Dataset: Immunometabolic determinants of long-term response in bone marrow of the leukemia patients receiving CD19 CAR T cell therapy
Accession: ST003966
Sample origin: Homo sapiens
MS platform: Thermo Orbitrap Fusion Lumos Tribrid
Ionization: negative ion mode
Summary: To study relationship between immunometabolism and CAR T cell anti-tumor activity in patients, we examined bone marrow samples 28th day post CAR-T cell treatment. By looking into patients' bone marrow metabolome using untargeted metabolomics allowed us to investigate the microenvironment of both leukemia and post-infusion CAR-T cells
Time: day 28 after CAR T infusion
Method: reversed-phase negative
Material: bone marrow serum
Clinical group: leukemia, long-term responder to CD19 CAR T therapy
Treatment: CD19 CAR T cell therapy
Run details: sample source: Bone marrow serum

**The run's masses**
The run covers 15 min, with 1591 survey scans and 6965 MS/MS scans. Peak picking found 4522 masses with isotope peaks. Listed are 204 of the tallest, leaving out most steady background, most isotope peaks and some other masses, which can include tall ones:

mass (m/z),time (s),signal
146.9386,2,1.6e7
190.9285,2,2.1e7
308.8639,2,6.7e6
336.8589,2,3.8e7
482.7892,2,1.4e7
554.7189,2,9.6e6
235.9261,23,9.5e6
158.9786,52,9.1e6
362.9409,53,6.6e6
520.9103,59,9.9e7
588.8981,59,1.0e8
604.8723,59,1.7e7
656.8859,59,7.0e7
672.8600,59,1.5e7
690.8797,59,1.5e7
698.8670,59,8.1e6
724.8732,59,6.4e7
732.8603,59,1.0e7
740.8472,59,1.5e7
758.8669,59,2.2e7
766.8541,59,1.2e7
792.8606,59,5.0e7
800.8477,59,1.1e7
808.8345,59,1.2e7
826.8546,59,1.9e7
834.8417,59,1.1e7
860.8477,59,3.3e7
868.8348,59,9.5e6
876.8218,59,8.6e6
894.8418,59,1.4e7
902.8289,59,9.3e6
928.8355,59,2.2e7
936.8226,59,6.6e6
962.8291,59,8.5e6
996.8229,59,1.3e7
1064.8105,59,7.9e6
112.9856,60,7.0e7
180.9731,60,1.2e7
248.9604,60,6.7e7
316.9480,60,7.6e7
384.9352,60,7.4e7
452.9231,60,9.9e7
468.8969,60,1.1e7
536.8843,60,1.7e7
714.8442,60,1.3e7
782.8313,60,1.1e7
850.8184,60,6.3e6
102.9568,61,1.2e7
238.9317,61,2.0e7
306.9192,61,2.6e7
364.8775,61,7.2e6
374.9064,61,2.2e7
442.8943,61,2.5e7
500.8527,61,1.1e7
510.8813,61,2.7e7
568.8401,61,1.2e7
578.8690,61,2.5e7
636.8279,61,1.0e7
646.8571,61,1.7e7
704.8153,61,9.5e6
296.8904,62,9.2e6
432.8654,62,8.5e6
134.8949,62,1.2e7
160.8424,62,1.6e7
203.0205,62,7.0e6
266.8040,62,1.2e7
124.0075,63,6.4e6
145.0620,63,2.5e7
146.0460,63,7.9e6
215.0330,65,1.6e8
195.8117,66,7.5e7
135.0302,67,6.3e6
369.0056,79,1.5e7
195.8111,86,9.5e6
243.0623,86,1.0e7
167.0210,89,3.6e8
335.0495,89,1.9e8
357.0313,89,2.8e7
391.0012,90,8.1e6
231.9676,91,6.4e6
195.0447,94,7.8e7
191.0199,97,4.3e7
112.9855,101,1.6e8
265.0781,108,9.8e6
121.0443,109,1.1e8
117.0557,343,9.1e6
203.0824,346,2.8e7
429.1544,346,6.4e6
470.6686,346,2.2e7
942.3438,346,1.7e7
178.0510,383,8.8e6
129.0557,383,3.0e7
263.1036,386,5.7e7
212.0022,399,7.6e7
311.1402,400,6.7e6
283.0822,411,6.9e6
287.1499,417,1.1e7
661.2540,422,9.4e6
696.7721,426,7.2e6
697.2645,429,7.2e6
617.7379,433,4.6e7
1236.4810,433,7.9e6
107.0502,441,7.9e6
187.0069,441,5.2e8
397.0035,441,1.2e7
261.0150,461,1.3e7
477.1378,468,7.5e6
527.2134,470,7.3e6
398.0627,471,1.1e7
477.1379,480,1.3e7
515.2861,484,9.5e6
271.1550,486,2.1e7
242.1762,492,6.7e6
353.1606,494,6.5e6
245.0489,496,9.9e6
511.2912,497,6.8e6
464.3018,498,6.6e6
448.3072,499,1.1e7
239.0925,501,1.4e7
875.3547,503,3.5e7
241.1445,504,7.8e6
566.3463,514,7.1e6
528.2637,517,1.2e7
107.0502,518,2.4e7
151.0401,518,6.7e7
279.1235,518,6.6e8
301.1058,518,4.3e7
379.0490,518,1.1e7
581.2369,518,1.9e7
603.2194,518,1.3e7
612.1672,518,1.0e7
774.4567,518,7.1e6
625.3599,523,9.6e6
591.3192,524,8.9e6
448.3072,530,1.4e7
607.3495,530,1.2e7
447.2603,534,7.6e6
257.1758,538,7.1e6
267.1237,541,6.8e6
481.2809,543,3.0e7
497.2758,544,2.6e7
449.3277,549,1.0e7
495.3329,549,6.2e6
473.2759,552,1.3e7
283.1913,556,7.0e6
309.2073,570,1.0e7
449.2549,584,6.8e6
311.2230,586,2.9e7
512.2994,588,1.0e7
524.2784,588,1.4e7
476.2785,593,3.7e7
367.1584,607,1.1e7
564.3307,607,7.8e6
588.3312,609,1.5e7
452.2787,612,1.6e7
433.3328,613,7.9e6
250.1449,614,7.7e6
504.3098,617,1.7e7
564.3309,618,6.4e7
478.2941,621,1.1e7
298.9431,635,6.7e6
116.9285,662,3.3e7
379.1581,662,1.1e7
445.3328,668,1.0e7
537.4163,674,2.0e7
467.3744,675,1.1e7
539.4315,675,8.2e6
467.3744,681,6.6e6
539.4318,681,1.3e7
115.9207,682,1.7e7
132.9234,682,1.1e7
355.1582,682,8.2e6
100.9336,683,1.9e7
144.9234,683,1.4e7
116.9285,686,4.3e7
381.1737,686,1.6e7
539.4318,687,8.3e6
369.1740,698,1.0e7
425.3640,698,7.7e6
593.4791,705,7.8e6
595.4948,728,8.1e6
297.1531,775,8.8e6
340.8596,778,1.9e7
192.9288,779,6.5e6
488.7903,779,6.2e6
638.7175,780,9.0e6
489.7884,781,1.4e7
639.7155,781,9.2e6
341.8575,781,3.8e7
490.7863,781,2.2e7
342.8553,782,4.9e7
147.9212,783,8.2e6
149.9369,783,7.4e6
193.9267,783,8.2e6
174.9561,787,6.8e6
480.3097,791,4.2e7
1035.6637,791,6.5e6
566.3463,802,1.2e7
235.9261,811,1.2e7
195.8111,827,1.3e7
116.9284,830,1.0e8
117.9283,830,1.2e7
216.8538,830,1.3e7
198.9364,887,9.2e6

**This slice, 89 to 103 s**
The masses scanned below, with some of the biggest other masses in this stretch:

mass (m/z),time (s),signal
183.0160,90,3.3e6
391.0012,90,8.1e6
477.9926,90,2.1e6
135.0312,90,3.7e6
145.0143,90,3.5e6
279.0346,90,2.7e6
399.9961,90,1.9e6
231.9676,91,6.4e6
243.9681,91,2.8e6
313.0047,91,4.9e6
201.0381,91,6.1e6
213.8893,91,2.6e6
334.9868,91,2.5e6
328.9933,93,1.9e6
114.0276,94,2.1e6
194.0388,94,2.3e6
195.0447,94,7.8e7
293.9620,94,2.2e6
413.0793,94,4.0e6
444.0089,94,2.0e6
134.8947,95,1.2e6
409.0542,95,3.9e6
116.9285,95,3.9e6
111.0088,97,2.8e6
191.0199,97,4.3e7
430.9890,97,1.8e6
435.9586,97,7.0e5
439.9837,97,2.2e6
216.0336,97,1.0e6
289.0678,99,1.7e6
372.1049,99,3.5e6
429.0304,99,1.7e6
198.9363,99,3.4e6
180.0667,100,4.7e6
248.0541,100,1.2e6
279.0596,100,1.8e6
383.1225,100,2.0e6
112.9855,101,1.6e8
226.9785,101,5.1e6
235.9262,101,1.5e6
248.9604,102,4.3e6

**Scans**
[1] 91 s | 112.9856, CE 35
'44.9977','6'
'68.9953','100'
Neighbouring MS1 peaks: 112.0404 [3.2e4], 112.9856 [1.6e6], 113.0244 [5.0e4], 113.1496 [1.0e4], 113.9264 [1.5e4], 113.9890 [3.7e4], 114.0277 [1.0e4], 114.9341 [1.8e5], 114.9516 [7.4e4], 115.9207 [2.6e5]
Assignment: [M-H]- of C2HF3O2; best candidate, uncertain: Trifluoroacetic acid, O=C(O)C(F)(F)F. Estimated probability 0.63. Class: Carboxylic acids and derivatives.
Assigned peaks: 68.9953: CF3- (loss of CO2)
Candidates for C2HF3O2 [M-H]-, with the chance of each: 63% Trifluoroacetic acid, O=C(O)C(F)(F)F | 37% other

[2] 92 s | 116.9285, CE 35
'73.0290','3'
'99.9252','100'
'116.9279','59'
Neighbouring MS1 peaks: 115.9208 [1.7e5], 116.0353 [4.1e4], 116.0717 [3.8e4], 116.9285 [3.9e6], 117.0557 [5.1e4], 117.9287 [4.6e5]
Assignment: Likely inorganic or metal-containing ion. A better scan would help confirm this. Estimated probability 0.78.

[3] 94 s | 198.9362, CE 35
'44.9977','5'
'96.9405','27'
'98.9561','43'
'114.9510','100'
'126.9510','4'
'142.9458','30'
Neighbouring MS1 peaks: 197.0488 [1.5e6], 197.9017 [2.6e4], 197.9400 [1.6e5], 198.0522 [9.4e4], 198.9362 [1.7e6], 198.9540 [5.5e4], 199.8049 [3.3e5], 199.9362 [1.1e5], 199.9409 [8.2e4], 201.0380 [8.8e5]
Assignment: Likely inorganic or metal-containing ion. Estimated probability 0.80.

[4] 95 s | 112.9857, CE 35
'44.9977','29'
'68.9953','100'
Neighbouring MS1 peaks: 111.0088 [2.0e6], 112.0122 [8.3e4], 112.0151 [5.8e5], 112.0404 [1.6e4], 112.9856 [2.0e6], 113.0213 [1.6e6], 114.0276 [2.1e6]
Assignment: Likely Trifluoroacetic acid, O=C(O)C(F)(F)F (C2HF3O2, [M-H]-). Estimated probability 0.81. Class: Carboxylic acids and derivatives.
Assigned peaks: 68.9953: CF3- (loss of CO2)
Candidates for C2HF3O2 [M-H]-, with the chance of each: 81% Trifluoroacetic acid, O=C(O)C(F)(F)F | 19% other

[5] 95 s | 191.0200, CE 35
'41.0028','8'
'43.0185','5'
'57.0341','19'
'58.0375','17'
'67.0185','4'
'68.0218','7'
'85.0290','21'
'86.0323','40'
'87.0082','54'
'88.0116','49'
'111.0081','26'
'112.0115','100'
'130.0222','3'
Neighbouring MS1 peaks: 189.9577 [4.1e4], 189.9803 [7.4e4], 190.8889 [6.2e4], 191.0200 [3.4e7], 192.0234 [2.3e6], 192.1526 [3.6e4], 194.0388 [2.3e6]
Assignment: The ion is C6H7O7-. Some main peaks are unassigned, so the spectrum may be mixed.

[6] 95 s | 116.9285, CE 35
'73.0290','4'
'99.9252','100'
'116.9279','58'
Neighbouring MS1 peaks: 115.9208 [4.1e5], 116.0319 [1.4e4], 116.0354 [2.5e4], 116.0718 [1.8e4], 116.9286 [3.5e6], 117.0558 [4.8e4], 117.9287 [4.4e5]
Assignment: Likely inorganic or metal-containing ion. A better scan would help confirm this. Estimated probability 0.78.

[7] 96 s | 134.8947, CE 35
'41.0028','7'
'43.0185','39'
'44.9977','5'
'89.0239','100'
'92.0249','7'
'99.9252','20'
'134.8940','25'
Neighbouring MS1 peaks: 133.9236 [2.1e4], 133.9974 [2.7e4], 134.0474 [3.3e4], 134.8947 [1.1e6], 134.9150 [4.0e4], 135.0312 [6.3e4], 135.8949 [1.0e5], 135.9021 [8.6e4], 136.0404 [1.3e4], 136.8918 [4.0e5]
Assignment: No confident match or formula.

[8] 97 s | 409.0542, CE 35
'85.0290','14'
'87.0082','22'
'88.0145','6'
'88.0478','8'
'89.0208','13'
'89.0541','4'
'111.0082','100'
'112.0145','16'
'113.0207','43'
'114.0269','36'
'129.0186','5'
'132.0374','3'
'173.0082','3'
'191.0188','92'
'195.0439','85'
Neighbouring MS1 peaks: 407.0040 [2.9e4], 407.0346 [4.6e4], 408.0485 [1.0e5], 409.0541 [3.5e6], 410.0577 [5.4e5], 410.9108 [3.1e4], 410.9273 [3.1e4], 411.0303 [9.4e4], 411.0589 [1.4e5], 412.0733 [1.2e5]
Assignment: No confident match or formula.

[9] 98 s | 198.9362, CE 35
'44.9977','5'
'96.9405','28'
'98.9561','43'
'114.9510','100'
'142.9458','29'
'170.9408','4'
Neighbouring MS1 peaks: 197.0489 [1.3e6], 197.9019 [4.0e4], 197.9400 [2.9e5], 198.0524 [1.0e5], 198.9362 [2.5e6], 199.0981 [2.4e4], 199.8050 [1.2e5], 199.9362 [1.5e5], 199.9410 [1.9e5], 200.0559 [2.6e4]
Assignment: Likely inorganic or metal-containing ion. Estimated probability 0.80.

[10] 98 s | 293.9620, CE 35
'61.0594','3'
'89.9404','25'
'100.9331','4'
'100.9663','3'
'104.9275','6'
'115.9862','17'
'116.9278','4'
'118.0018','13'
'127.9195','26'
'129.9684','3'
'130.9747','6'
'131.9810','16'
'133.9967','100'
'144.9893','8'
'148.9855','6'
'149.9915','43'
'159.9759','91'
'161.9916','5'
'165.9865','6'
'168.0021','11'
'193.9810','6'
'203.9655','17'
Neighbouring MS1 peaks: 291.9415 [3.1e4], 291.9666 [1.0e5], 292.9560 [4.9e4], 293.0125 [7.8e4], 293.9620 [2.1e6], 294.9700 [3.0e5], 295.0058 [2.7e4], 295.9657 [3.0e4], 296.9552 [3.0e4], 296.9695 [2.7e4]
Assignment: Likely inorganic or metal-containing ion. Estimated probability 0.80.

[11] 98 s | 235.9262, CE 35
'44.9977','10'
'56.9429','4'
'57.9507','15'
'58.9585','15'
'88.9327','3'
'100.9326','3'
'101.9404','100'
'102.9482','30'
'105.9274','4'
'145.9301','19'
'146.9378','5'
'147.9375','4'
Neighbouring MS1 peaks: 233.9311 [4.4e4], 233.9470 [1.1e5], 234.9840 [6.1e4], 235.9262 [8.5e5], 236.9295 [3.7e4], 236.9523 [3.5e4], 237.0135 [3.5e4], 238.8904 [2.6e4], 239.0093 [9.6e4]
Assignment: Likely inorganic or metal-containing ion. Estimated probability 0.80.

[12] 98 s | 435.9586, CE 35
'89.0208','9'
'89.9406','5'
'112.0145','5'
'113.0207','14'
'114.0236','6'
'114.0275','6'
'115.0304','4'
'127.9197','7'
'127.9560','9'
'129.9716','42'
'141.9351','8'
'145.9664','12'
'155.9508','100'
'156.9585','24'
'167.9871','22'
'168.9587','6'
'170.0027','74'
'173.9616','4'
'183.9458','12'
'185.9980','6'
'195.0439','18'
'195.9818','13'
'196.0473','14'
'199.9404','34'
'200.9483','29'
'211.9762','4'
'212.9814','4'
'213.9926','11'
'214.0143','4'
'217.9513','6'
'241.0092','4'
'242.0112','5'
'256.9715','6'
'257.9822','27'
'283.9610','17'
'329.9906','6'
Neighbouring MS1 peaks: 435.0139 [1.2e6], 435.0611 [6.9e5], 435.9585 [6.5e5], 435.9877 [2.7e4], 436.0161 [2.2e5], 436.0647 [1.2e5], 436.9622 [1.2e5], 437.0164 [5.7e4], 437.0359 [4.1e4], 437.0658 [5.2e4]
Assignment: Likely inorganic or metal-containing ion. Estimated probability 0.65.

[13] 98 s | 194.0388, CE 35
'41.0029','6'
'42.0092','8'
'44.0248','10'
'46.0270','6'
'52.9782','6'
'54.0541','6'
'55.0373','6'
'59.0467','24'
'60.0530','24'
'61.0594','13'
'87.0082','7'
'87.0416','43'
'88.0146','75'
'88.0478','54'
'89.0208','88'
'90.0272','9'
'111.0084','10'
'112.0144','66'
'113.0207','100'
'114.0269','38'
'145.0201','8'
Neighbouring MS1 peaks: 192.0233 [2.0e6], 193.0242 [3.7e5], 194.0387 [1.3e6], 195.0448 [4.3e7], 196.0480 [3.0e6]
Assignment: Reads as magnesium adduct ion (MgC3H10N2O6-). Estimated probability 0.55.

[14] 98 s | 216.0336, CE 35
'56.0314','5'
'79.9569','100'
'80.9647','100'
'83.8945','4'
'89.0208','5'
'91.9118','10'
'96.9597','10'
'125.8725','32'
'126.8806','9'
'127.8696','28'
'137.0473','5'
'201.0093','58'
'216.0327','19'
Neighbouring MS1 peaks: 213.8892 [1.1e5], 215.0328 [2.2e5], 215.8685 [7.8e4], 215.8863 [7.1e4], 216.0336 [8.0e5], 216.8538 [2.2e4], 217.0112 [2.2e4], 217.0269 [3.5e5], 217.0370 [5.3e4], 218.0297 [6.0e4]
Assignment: Ion C8H10NO4S-, likely [M-H]- of C8H11NO4S; structure open. Estimated probability 0.96.
Assigned peaks: 216.0327: precursor | 201.0093: C7H7NO4S-• | 96.9597: HO4S- (loss of C8H9N) | 80.9647: HO3S- (loss of C8H9NO)

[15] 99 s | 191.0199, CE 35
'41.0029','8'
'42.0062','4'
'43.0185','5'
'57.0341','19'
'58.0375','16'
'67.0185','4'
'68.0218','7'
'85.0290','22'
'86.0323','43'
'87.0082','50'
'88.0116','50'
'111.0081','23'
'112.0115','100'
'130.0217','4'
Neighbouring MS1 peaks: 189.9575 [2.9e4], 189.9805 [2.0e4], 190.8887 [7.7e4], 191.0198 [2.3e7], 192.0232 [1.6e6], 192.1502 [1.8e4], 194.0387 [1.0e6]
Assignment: The ion is C6H7O7-. Some main peaks are unassigned, so the spectrum may be mixed.

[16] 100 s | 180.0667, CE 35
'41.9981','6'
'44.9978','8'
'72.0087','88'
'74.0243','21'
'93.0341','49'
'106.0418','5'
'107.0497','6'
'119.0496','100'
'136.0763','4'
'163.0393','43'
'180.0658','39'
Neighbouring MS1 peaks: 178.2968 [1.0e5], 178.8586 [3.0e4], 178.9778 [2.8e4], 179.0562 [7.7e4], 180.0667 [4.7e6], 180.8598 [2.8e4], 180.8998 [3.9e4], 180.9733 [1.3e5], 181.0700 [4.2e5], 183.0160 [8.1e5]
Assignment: Putatively Tyrosine (C9H11NO3, [M-H]-): NC(Cc1ccc(O)cc1)C(=O)O. (Organic acids and derivatives > Carboxylic acids and derivatives).
Assigned peaks: 180.0658: precursor | 163.0393: C9H7O3- (loss of NH3) | 119.0496: C8H7O- (loss of CH3NO2) | 107.0497: C7H7O- from *Cc1ccc(O)cc1 | 93.0341: C6H5O- from *c1ccc(O)cc1 | 74.0243: C2H4NO2- glycinate | 72.0087: C2H2NO2- (loss of C7H8O) | 44.9978: CHO2- (loss of C8H9NO) | 41.9981: CNO- (loss of C8H10O2)

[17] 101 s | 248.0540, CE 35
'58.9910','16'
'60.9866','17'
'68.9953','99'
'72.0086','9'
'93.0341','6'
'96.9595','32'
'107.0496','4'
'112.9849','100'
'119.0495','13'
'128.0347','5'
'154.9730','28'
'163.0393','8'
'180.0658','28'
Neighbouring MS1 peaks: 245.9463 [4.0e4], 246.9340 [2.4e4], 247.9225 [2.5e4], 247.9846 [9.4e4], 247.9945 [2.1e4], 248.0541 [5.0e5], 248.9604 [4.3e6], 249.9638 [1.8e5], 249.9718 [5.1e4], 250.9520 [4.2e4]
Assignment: Appears at about the same time as scan 16, and the two masses fit one molecule, C9H11NO3, as [M-H]- there and [M-H+HCOONa]- here. That would make the ion C10H11NNaO5-.
Assigned peaks: 180.0658: C9H10NO3- (loss of CHNaO2) | 163.0393: C9H7O3- (loss of CH4NNaO2) | 128.0347: C5H6NO3- (loss of C5H5NaO2) | 119.0495: C8H7O- (loss of C2H4NNaO4) | 112.9849: C2H2NaO4- (loss of C8H9NO) | 93.0341: C6H5O- (loss of C4H6NNaO4) | 72.0086: C2H2NO2- (loss of C8H9NaO3) | 68.9953: CH2NaO2- (loss of C9H9NO3)

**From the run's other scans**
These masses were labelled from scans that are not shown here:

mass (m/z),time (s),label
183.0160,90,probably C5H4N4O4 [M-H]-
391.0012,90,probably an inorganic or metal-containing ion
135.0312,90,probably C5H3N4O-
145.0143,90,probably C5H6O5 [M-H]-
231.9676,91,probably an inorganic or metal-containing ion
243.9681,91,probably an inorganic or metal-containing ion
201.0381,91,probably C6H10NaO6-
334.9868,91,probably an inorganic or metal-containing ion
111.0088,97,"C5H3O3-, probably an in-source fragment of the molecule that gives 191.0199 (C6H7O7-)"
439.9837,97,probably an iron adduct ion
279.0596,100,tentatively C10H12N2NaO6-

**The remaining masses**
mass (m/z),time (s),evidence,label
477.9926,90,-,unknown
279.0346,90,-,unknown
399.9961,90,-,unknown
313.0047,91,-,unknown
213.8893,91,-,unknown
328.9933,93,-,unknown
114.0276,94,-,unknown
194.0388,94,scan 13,probably a magnesium adduct ion
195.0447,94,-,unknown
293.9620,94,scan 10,probably an inorganic or metal-containing ion
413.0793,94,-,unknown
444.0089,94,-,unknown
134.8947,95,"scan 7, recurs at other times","unknown (perhaps background, or a peak's tail)"
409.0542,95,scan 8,unknown
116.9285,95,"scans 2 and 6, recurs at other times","probably an inorganic or metal-containing ion (perhaps background, or a peak's tail)"
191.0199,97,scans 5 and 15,probably C6H7O7- (the spectrum may be mixed)
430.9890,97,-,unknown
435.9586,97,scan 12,probably an inorganic or metal-containing ion
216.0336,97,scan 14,probably C8H11NO4S [M-H]-
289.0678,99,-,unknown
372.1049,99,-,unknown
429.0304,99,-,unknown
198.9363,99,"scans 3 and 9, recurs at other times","probably an inorganic or metal-containing ion (perhaps background, or a peak's tail)"
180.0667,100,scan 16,"putatively Tyrosine, C9H11NO3 [M-H]-"
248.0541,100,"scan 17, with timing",probably [M-H+HCOONa]- of the molecule that gives 180.0667 (putatively Tyrosine)
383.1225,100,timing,probably [2M+Na-2H]- of the molecule that gives 180.0667 (putatively Tyrosine)
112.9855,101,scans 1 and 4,"likely Trifluoroacetic acid, C2HF3O2 [M-H]-, usually a lab contaminant"
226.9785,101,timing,"probably [2M-H]- of the molecule that gives 112.9855 (likely Trifluoroacetic acid), usually a lab contaminant"
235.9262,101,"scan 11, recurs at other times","probably an inorganic or metal-containing ion (perhaps background, or a peak's tail)"
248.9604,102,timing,"probably [2M+Na-2H]- of the molecule that gives 112.9855 (likely Trifluoroacetic acid), usually a lab contaminant"

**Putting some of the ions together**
- At 100 s, 3 masses probably come from one molecule, putatively Tyrosine (C9H11NO3): 180.0667 [M-H]-, 248.0541 [M-H+HCOONa]- and 383.1225 [2M+Na-2H]-.
- At 101 s, 3 masses probably come from one molecule, likely Trifluoroacetic acid (C2HF3O2), usually a lab contaminant: 112.9855 [M-H]-, 226.9785 [2M-H]- and 248.9604 [2M+Na-2H]-.